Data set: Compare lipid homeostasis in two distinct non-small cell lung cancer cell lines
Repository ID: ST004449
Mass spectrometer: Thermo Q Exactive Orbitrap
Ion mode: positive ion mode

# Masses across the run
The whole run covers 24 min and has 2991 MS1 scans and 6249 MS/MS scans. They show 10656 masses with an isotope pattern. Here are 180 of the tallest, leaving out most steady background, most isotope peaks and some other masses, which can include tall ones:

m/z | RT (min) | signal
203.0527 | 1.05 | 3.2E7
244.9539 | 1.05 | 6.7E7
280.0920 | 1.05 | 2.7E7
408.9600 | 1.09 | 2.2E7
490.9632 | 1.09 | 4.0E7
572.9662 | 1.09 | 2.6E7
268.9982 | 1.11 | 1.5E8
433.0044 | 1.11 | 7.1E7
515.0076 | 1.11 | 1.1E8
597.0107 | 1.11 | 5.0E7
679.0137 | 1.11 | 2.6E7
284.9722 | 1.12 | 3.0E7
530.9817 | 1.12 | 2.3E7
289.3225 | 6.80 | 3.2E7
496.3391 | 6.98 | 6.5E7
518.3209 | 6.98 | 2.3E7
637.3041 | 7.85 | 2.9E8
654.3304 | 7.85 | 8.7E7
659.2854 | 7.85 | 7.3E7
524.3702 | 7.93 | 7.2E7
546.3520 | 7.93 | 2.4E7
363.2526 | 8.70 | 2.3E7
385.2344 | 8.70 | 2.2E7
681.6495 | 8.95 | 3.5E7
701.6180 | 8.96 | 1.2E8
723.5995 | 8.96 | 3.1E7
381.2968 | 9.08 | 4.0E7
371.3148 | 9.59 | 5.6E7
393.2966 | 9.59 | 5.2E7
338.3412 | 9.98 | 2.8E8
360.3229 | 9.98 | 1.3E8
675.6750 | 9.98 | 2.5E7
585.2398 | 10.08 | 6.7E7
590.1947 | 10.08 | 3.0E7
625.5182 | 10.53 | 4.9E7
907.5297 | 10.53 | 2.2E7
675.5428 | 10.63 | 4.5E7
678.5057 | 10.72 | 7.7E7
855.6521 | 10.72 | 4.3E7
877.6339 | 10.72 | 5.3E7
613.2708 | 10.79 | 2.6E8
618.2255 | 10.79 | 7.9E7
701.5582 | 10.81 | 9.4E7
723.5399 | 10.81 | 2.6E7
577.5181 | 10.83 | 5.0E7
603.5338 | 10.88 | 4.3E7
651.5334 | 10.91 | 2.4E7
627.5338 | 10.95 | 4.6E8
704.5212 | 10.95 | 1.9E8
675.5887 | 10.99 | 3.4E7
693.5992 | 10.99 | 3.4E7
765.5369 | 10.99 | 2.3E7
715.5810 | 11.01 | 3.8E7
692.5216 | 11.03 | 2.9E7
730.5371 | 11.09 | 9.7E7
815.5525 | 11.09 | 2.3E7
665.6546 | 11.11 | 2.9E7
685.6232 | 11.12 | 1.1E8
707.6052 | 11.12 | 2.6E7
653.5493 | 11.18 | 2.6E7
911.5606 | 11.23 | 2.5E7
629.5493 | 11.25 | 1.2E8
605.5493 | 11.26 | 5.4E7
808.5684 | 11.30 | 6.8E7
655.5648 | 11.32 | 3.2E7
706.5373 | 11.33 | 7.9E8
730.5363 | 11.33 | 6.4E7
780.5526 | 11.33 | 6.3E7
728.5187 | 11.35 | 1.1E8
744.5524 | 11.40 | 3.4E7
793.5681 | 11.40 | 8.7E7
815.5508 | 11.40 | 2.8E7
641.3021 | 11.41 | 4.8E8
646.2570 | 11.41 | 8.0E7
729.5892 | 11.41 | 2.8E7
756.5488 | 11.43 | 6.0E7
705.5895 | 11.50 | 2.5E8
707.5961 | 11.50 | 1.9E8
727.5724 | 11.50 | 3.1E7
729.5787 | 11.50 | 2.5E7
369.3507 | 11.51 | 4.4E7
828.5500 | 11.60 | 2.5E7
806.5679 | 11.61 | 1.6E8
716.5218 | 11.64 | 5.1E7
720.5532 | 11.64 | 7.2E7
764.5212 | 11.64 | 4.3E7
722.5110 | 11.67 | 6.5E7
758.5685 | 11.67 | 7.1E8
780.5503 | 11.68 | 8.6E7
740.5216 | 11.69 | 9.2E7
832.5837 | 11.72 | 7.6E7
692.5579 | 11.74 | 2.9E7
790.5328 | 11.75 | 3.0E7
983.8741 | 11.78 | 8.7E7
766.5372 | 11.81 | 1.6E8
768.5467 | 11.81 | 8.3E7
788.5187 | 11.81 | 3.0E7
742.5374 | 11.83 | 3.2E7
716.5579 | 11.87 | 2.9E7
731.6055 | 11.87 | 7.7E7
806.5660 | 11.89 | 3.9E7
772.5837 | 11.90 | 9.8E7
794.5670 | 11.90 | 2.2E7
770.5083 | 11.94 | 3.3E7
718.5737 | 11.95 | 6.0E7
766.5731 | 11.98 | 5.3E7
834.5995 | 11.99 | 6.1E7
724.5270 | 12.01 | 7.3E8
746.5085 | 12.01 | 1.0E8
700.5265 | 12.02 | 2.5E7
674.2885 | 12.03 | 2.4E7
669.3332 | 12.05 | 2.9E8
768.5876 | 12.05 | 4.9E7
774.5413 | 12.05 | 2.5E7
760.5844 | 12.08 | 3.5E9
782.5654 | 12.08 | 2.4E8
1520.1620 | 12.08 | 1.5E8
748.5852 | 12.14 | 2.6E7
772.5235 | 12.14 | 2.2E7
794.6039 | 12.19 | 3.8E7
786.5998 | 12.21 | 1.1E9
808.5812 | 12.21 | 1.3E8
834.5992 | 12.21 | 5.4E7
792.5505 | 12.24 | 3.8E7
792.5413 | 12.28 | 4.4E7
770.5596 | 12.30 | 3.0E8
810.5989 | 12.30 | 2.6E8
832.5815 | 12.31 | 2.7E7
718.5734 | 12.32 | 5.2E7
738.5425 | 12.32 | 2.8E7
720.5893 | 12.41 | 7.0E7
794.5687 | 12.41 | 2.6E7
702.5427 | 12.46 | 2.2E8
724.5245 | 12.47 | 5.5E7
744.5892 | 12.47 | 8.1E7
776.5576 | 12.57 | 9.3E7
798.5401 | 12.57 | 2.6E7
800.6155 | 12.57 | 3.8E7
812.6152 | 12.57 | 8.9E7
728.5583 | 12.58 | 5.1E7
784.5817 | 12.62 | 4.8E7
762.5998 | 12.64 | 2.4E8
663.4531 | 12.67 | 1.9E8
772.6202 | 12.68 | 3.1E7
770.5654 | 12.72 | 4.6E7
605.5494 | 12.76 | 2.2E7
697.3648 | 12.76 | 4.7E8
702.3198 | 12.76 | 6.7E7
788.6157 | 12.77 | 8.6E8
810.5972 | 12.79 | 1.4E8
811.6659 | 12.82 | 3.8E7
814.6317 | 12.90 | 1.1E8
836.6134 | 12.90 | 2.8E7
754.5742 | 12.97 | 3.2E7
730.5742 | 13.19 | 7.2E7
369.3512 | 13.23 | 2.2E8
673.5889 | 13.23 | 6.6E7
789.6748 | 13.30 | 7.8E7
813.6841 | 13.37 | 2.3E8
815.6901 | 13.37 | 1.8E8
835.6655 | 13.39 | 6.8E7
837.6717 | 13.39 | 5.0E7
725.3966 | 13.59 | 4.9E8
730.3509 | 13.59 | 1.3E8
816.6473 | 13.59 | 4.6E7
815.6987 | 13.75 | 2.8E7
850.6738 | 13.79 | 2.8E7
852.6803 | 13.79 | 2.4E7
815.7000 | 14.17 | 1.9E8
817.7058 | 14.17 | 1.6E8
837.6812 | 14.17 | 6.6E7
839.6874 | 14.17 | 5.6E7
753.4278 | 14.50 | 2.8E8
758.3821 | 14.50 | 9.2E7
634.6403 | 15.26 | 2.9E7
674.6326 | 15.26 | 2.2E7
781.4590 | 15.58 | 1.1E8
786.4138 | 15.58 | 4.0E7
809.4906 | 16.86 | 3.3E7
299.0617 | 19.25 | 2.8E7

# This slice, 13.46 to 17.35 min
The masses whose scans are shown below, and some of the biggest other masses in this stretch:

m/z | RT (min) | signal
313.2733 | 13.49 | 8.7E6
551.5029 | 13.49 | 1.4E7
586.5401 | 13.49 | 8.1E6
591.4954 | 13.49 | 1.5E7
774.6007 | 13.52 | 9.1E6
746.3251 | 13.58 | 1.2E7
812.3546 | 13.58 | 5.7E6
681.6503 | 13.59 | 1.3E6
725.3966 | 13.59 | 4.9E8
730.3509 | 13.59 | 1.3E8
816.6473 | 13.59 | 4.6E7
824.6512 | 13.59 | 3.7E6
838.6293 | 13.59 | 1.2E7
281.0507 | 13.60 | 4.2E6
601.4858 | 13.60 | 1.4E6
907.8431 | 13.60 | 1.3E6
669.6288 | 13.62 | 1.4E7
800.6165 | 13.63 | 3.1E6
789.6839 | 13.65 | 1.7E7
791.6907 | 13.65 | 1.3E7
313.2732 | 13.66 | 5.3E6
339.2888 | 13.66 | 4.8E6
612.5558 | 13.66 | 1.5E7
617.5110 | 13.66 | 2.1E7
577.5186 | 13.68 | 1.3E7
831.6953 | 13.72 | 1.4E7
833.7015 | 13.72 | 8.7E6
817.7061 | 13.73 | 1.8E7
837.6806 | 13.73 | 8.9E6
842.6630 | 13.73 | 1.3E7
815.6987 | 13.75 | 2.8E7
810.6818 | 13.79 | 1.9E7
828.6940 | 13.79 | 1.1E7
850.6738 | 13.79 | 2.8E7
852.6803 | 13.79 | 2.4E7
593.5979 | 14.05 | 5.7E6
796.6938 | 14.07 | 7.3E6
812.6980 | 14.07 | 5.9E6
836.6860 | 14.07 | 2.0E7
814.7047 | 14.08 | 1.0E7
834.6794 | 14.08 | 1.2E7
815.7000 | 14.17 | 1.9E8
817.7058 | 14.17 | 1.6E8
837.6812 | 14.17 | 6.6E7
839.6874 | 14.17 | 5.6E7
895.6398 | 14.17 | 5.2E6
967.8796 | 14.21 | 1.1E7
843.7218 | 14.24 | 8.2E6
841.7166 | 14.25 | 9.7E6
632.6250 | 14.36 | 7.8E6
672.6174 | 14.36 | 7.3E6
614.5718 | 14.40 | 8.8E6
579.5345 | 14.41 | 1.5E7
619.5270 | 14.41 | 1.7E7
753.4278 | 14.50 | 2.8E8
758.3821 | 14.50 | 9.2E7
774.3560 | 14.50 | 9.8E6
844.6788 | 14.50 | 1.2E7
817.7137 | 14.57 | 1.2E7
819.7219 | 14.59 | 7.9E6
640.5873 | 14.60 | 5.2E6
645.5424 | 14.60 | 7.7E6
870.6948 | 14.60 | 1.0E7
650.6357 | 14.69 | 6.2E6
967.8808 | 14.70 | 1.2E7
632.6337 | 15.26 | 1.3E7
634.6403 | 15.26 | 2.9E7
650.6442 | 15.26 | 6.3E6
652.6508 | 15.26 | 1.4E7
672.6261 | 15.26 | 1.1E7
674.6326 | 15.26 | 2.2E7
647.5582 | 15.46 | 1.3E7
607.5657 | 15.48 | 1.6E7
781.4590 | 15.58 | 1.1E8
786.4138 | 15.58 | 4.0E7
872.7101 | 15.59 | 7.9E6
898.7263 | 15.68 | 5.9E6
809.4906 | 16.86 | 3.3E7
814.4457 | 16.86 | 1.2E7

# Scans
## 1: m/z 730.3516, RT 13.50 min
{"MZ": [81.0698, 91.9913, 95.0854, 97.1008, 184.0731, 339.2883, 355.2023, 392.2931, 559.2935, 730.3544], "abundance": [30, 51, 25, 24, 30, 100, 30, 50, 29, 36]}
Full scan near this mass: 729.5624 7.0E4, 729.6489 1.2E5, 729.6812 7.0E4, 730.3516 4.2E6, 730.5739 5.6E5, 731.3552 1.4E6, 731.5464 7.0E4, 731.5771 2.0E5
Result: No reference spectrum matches. Formula: undetermined. Low-mass fragments fit 97.1008 C7H13+, 95.0854 C7H11+, 81.0698 C6H9+.

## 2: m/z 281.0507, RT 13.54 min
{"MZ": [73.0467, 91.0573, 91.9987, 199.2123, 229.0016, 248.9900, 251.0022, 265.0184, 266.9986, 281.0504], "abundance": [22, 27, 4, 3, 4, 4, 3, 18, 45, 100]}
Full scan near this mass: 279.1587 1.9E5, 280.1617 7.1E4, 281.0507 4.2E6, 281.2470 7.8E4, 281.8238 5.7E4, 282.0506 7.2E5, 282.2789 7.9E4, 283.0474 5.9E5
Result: Reads as siloxane background ion.

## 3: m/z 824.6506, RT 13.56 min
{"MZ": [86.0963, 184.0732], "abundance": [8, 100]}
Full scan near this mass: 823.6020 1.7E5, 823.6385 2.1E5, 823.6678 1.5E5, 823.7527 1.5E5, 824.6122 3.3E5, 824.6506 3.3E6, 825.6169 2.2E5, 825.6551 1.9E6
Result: Level 3: PC O-40:4 | C48H90NO7P | [M+H]+.

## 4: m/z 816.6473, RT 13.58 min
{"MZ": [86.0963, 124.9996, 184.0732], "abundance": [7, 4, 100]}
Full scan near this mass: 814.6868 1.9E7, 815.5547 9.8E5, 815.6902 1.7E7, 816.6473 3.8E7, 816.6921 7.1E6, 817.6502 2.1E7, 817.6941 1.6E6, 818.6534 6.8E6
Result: Lipid: PC 38:1 (C46H90NO8P, [M+H]+).

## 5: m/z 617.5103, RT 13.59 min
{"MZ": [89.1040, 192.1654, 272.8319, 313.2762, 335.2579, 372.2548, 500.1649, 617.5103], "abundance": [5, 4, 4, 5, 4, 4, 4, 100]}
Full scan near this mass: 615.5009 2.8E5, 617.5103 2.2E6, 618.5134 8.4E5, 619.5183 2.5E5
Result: Ion formula C37H70NaO5+; adduct and structure open. Another ion of the same compound would help confirm this.

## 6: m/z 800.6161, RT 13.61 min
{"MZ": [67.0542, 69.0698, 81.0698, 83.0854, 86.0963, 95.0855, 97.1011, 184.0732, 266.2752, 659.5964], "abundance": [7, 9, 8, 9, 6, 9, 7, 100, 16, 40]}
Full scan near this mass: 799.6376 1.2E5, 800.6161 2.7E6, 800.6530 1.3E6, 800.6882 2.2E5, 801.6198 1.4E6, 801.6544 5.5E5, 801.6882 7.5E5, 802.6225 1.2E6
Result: Ion formula C45H87NO8P+; adduct and structure open. Class: Glycerophospholipids.

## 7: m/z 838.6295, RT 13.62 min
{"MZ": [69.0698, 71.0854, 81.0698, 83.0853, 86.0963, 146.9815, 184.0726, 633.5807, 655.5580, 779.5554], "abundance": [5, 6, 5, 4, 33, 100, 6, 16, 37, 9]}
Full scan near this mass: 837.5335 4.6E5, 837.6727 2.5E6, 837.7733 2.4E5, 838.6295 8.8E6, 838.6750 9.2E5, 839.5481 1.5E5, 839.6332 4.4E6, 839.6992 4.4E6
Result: Comes out with scan 4, and together they fit one molecule, C46H90NO8P, as [M+H]+ there and [M+Na]+ here. Lipid PC 38:1 (C46H90NO8P, [M+Na]+); chains and positions are not fixed. Another ion of the same compound would help confirm this.

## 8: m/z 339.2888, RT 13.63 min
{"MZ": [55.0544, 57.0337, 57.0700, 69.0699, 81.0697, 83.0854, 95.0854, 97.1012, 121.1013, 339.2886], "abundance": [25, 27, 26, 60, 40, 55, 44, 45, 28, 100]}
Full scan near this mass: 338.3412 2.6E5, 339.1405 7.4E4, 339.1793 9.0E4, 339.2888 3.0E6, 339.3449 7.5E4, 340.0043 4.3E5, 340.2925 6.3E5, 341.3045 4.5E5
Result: Ion formula C21H39O3+; adduct and structure open. Class: Glycerolipids. May be an in-source fragment.

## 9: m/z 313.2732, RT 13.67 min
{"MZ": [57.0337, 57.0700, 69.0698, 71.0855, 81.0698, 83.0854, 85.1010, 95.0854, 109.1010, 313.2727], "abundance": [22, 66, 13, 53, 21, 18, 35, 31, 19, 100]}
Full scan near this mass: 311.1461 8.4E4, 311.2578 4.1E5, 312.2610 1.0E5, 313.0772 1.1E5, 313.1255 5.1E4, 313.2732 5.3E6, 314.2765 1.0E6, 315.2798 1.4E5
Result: Ion formula C19H37O3+; adduct and structure open. Class: Glycerolipids.

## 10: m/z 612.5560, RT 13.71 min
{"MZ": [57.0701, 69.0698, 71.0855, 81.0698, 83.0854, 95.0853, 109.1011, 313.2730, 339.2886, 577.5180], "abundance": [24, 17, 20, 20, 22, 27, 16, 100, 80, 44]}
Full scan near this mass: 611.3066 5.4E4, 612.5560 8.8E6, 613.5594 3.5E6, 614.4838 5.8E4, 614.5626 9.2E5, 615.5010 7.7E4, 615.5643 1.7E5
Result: [M+NH4]+ of DG 16:0_18:1, C37H70O5 (rule-based lipid annotation).

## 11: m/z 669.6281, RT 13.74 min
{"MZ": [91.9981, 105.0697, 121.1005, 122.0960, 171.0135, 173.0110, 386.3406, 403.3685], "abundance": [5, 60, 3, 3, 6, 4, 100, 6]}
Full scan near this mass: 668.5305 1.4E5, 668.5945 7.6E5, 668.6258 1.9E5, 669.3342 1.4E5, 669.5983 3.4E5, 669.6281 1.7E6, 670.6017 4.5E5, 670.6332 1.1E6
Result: Tentatively CCCCCCCCCCCCCCCCCC(=O)NCc1cccc(CNC(=O)CCCCCCCCCCCCCCCCC)c1 or a related isomer (C44H80N2O2, [M+H]+).

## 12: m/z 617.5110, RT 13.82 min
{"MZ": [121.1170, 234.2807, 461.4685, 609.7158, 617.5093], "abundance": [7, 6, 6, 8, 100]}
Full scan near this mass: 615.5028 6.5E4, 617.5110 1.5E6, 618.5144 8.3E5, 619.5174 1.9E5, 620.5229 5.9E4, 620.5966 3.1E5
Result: Appears at about the same time as scan 10, and the two masses fit one molecule, C37H70O5, as [M+NH4]+ there and [M+Na]+ here. The ion is then C37H70NaO5+.

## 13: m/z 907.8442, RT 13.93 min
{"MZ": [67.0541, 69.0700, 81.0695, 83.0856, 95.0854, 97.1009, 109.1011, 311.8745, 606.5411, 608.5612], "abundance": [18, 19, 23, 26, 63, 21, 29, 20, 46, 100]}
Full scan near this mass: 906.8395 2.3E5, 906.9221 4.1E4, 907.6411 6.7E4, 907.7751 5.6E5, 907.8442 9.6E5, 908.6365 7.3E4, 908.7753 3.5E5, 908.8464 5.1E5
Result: C56H111N2O6+ fits the precursor's mass; [M+NH4]+ of C56H107NO6. Structure not assigned.

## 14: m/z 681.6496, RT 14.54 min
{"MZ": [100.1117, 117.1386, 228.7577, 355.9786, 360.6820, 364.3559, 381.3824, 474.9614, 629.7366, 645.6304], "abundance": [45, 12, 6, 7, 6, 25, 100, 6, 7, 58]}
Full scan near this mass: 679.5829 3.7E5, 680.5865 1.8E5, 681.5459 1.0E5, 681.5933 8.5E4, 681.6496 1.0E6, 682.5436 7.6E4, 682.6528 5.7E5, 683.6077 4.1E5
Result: Ion C42H85N2O4+, likely [M+H]+ of C42H84N2O4; structure open.

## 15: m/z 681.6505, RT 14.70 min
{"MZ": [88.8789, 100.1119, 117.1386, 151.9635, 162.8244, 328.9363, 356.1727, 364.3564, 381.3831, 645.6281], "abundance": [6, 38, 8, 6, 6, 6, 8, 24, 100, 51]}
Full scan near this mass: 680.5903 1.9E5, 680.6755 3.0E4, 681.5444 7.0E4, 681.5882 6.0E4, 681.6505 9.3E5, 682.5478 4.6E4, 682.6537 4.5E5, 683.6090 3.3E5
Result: Ion C42H85N2O4+, likely [M+H]+ of C42H84N2O4; structure open.

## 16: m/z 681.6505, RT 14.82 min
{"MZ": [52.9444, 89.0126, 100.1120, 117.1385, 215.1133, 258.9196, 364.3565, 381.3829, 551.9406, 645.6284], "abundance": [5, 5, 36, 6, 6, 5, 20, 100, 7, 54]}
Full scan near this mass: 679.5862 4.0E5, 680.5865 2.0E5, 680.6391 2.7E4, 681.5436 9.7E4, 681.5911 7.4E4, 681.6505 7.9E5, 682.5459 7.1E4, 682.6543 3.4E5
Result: Ion C42H85N2O4+, likely [M+H]+ of C42H84N2O4; structure open. Class: Fatty Acyls.

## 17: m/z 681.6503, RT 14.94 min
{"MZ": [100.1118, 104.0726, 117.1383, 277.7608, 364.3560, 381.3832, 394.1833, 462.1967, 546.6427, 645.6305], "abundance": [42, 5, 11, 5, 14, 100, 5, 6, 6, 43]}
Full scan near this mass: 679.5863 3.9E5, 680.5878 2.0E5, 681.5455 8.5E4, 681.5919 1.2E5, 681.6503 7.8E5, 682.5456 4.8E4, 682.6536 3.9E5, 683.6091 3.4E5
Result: Ion C42H85N2O4+, likely [M+H]+ of C42H84N2O4; structure open. Class: Fatty Acyls.

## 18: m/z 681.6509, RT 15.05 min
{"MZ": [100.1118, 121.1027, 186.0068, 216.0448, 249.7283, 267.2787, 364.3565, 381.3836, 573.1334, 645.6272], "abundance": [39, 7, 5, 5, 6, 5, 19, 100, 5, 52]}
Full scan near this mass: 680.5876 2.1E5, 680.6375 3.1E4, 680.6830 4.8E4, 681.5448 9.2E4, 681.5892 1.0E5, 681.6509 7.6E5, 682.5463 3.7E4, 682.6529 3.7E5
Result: Ion C42H85N2O4+, likely [M+H]+ of C42H84N2O4; structure open. Class: Fatty Acyls.

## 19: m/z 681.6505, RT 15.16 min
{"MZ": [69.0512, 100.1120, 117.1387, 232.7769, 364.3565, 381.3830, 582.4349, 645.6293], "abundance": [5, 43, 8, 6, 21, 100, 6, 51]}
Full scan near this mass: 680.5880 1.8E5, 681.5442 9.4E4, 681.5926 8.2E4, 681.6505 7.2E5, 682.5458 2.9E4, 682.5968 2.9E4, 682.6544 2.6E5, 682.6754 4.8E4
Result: Ion C42H85N2O4+, likely [M+H]+ of C42H84N2O4; structure open. Class: Fatty Acyls.

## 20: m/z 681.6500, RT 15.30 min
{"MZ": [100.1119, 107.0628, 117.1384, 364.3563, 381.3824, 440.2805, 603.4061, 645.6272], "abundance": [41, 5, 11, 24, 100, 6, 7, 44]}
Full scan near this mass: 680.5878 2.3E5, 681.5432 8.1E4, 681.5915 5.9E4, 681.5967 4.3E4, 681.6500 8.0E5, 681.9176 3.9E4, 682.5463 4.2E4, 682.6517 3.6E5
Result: Ion C42H85N2O4+, likely [M+H]+ of C42H84N2O4; structure open. Class: Fatty Acyls.

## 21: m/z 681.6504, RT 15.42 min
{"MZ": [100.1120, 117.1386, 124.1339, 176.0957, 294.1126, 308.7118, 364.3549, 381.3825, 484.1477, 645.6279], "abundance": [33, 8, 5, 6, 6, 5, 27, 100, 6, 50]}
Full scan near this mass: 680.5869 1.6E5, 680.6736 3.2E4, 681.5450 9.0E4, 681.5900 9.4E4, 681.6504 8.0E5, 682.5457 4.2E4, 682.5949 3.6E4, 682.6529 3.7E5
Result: Ion C42H85N2O4+, likely [M+H]+ of C42H84N2O4; structure open. Class: Fatty Acyls.

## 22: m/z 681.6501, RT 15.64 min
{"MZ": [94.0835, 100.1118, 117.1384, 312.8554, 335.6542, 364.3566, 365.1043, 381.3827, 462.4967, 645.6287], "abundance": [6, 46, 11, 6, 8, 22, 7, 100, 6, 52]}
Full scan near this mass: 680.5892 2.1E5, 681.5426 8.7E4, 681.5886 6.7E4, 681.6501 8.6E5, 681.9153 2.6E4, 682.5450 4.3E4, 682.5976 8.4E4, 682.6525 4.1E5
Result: Ion C42H85N2O4+, likely [M+H]+ of C42H84N2O4; structure open. Class: Fatty Acyls.

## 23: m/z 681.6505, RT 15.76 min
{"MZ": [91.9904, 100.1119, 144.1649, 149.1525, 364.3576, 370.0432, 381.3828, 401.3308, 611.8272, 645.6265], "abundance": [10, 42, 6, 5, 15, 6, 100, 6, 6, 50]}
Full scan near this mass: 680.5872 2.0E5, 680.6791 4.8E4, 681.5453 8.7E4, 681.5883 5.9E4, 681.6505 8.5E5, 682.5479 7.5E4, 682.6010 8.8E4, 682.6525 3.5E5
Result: Ion C42H85N2O4+, likely [M+H]+ of C42H84N2O4; structure open.

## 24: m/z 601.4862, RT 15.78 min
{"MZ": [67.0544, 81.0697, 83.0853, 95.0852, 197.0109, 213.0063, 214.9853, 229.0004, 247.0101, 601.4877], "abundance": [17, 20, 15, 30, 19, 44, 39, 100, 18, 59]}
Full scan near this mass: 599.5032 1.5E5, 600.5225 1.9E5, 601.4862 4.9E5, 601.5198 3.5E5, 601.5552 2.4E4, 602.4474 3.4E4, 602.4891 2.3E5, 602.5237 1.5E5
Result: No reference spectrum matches. Formula: undetermined. Low-mass fragments fit 95.0852 C7H11+, 83.0853 C6H11+, 81.0697 C6H9+, 67.0544 C5H7+.

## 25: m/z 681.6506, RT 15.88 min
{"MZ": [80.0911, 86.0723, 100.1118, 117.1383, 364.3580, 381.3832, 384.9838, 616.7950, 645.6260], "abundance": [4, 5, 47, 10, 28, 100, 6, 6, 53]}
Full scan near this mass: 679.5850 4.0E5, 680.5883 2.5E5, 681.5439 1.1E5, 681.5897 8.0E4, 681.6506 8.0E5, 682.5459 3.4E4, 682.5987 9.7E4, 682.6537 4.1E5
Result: Ion C42H85N2O4+, likely [M+H]+ of C42H84N2O4; structure open.

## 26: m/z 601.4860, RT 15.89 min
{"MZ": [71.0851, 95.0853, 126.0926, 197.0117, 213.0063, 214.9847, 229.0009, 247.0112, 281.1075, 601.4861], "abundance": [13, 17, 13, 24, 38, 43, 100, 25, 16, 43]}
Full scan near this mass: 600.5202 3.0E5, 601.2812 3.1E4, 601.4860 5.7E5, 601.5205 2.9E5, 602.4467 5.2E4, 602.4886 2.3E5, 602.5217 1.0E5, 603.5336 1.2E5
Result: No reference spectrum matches. Formula: undetermined. Low-mass fragments fit 95.0853 C7H11+, 71.0851 C5H11+.

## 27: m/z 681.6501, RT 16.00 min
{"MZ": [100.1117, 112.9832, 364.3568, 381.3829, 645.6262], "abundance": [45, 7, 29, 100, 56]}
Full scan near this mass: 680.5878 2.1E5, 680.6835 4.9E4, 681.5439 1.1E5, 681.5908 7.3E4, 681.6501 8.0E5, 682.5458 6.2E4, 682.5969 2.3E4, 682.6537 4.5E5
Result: Ion C42H85N2O4+, likely [M+H]+ of C42H84N2O4; structure open. Class: Fatty Acyls.

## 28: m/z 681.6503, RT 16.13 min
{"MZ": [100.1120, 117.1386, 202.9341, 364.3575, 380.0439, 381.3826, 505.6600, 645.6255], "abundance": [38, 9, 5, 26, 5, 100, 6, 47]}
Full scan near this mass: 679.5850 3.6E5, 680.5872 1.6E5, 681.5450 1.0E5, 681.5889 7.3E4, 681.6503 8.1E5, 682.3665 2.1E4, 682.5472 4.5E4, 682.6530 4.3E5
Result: Ion C42H85N2O4+, likely [M+H]+ of C42H84N2O4; structure open. Class: Fatty Acyls.

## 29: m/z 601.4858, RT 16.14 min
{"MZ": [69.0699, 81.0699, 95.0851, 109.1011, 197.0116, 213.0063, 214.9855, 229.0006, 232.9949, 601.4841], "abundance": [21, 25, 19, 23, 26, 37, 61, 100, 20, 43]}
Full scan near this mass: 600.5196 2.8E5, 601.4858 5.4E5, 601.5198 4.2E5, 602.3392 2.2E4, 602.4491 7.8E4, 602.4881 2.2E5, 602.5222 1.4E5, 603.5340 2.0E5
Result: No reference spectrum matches. Formula: undetermined. Low-mass fragments fit 109.1011 C8H13+, 95.0851 C7H11+, 81.0699 C6H9+, 69.0699 C5H9+.

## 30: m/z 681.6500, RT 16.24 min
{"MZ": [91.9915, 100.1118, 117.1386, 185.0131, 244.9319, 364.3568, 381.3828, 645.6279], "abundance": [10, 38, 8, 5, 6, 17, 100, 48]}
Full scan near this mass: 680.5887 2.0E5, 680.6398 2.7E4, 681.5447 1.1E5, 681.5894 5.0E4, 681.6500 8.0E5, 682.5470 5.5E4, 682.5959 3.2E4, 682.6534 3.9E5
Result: Ion C42H85N2O4+, likely [M+H]+ of C42H84N2O4; structure open. Class: Fatty Acyls.

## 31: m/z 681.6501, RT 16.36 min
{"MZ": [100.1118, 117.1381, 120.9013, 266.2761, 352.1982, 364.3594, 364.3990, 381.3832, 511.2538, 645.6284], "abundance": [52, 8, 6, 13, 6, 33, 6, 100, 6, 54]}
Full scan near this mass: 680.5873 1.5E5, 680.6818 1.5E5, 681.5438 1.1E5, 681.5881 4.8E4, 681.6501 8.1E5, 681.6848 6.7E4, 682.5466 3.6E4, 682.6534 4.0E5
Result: Ion C42H85N2O4+, likely [M+H]+ of C42H84N2O4; structure open. Class: Fatty Acyls.

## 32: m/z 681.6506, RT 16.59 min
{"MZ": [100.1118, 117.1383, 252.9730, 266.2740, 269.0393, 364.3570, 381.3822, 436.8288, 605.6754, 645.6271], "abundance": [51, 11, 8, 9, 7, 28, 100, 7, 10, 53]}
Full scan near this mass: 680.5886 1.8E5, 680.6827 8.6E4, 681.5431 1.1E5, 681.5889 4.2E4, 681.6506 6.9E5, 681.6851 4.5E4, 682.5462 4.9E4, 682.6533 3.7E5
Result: Ion C42H85N2O4+, likely [M+H]+ of C42H84N2O4; structure open. Class: Fatty Acyls.

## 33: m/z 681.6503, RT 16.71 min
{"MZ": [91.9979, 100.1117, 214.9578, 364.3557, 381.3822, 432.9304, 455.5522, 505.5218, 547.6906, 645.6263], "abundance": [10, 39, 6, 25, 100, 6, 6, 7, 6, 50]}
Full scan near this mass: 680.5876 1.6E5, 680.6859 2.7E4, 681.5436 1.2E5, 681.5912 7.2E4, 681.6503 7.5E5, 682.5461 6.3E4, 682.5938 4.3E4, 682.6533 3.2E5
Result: Ion C42H85N2O4+, likely [M+H]+ of C42H84N2O4; structure open. Class: Fatty Acyls.

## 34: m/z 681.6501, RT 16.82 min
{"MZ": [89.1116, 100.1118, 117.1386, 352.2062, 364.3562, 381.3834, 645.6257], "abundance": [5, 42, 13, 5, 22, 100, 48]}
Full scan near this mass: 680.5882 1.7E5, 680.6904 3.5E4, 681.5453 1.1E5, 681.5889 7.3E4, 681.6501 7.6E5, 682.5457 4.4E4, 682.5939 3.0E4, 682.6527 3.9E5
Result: Ion C42H85N2O4+, likely [M+H]+ of C42H84N2O4; structure open.

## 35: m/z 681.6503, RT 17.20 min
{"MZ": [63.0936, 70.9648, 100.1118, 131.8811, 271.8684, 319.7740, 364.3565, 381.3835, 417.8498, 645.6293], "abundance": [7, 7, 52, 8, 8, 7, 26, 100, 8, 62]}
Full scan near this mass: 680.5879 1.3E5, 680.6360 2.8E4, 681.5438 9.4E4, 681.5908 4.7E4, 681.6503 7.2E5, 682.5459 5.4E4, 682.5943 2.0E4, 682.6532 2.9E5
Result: Ion C42H85N2O4+, likely [M+H]+ of C42H84N2O4; structure open. Class: Fatty Acyls.

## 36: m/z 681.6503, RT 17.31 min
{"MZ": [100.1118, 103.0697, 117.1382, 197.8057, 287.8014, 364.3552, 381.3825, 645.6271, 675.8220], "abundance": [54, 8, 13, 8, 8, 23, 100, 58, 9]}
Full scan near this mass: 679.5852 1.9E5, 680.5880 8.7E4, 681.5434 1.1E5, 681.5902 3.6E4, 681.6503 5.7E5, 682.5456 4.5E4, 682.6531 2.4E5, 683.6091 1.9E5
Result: Ion C42H85N2O4+, likely [M+H]+ of C42H84N2O4; structure open. Class: Fatty Acyls.

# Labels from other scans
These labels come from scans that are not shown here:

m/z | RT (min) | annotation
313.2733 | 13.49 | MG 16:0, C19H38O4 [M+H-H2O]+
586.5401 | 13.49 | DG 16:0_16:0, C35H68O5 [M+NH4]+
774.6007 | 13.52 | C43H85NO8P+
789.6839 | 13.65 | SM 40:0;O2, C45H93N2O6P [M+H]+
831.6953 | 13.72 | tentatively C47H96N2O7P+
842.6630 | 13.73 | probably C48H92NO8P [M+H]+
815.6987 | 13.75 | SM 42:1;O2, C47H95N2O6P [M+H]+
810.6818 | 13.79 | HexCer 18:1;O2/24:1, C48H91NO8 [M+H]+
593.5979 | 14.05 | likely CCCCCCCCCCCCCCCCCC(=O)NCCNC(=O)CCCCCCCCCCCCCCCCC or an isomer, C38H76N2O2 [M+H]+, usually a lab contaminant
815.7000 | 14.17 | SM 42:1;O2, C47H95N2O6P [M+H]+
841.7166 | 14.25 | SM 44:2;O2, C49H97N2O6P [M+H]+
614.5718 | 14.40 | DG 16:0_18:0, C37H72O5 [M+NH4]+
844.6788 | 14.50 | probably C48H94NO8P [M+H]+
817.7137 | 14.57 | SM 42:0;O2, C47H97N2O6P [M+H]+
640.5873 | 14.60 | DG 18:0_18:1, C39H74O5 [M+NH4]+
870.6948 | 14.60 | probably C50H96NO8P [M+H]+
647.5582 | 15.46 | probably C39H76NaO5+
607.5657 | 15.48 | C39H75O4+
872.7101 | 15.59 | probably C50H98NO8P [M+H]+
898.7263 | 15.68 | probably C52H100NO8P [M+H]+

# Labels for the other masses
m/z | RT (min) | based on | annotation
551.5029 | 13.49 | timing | probably [M+H-H2O]+ of the molecule that gives 586.5401 (DG 16:0_16:0)
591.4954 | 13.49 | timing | probably [M+Na]+ of the molecule that gives 586.5401 (DG 16:0_16:0)
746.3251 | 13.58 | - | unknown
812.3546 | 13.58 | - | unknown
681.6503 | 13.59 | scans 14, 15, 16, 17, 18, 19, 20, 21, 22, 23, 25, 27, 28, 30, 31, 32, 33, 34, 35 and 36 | probably C42H84N2O4 [M+H]+
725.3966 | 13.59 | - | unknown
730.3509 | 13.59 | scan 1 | unknown
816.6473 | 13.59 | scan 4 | PC 38:1, C46H90NO8P [M+H]+
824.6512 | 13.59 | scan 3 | PC O-40:4, C48H90NO7P [M+H]+
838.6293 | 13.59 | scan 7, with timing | probably [M+Na]+ of the molecule that gives 816.6473 (PC 38:1)
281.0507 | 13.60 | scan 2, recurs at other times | probably a siloxane background ion (perhaps background, or a peak's tail)
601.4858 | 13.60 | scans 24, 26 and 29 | unknown
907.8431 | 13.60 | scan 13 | probably C56H107NO6 [M+NH4]+
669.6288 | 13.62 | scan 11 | tentatively CCCCCCCCCCCCCCCCCC(=O)NCc1cccc(CNC(=O)CCCCCCCCCCCCCCCCC)c1 or an isomer, C44H80N2O2 [M+H]+, usually a lab contaminant
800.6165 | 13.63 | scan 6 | C45H87NO8P+
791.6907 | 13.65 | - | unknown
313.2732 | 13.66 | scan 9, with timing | C19H37O3+, probably an in-source fragment of the molecule that gives 612.5558 (DG 16:0_18:1)
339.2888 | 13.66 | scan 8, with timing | C21H39O3+, probably an in-source fragment of the molecule that gives 612.5558 (DG 16:0_18:1)
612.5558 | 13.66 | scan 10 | DG 16:0_18:1, C37H70O5 [M+NH4]+
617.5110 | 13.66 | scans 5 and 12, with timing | probably [M+Na]+ of the molecule that gives 612.5558 (DG 16:0_18:1)
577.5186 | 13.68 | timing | probably [M+H-H2O]+ of the molecule that gives 612.5558 (DG 16:0_18:1)
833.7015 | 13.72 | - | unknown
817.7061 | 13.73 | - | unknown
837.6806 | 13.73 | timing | probably [M+Na]+ of the molecule that gives 815.6987 (SM 42:1;O2)
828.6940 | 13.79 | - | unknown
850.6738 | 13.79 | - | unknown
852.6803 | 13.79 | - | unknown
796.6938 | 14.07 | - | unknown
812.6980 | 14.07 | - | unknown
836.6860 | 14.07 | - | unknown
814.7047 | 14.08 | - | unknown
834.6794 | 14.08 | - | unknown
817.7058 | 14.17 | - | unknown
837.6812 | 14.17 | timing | probably [M+Na]+ of the molecule that gives 815.7000 (SM 42:1;O2)
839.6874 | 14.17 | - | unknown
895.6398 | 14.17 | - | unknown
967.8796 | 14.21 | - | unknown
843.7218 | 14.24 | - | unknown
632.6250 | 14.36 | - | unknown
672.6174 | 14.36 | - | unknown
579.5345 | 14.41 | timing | probably [M+H-H2O]+ of the molecule that gives 614.5718 (DG 16:0_18:0)
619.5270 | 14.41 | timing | probably [M+Na]+ of the molecule that gives 614.5718 (DG 16:0_18:0)
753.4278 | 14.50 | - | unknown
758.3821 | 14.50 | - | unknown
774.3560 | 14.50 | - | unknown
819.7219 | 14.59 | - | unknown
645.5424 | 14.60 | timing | probably [M+Na]+ of the molecule that gives 640.5873 (DG 18:0_18:1)
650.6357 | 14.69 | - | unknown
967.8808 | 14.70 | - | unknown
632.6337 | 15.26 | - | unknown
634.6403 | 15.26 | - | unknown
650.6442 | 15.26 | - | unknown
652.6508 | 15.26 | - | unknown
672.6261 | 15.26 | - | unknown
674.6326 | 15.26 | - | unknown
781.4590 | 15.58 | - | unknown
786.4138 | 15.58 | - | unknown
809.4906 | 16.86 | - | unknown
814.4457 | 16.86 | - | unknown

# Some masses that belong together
- At 13.49 min, 3 masses probably come from one molecule, DG 16:0_16:0 (C35H68O5): 586.5401 [M+NH4]+, 591.4954 [M+Na]+ and 551.5029 [M+H-H2O]+.
- At 13.59 min, 2 masses probably come from one molecule, PC 38:1 (C46H90NO8P): 816.6473 [M+H]+ and 838.6293 [M+Na]+.
- At 13.66 min, 5 masses probably come from one molecule, DG 16:0_18:1 (C37H70O5): 612.5558 [M+NH4]+, 617.5110 [M+Na]+, 577.5186 [M+H-H2O]+, 313.2732 fragment and 339.2888 fragment.
- At 13.75 min, 2 masses probably come from one molecule, SM 42:1;O2 (C47H95N2O6P): 815.6987 [M+H]+ and 837.6806 [M+Na]+.
- At 14.17 min, 2 masses probably come from one molecule, SM 42:1;O2 (C47H95N2O6P): 815.7000 [M+H]+ and 837.6812 [M+Na]+.
- At 14.40 min, 3 masses probably come from one molecule, DG 16:0_18:0 (C37H72O5): 614.5718 [M+NH4]+, 619.5270 [M+Na]+ and 579.5345 [M+H-H2O]+.
- At 14.60 min, 2 masses probably come from one molecule, DG 18:0_18:1 (C39H74O5): 640.5873 [M+NH4]+ and 645.5424 [M+Na]+.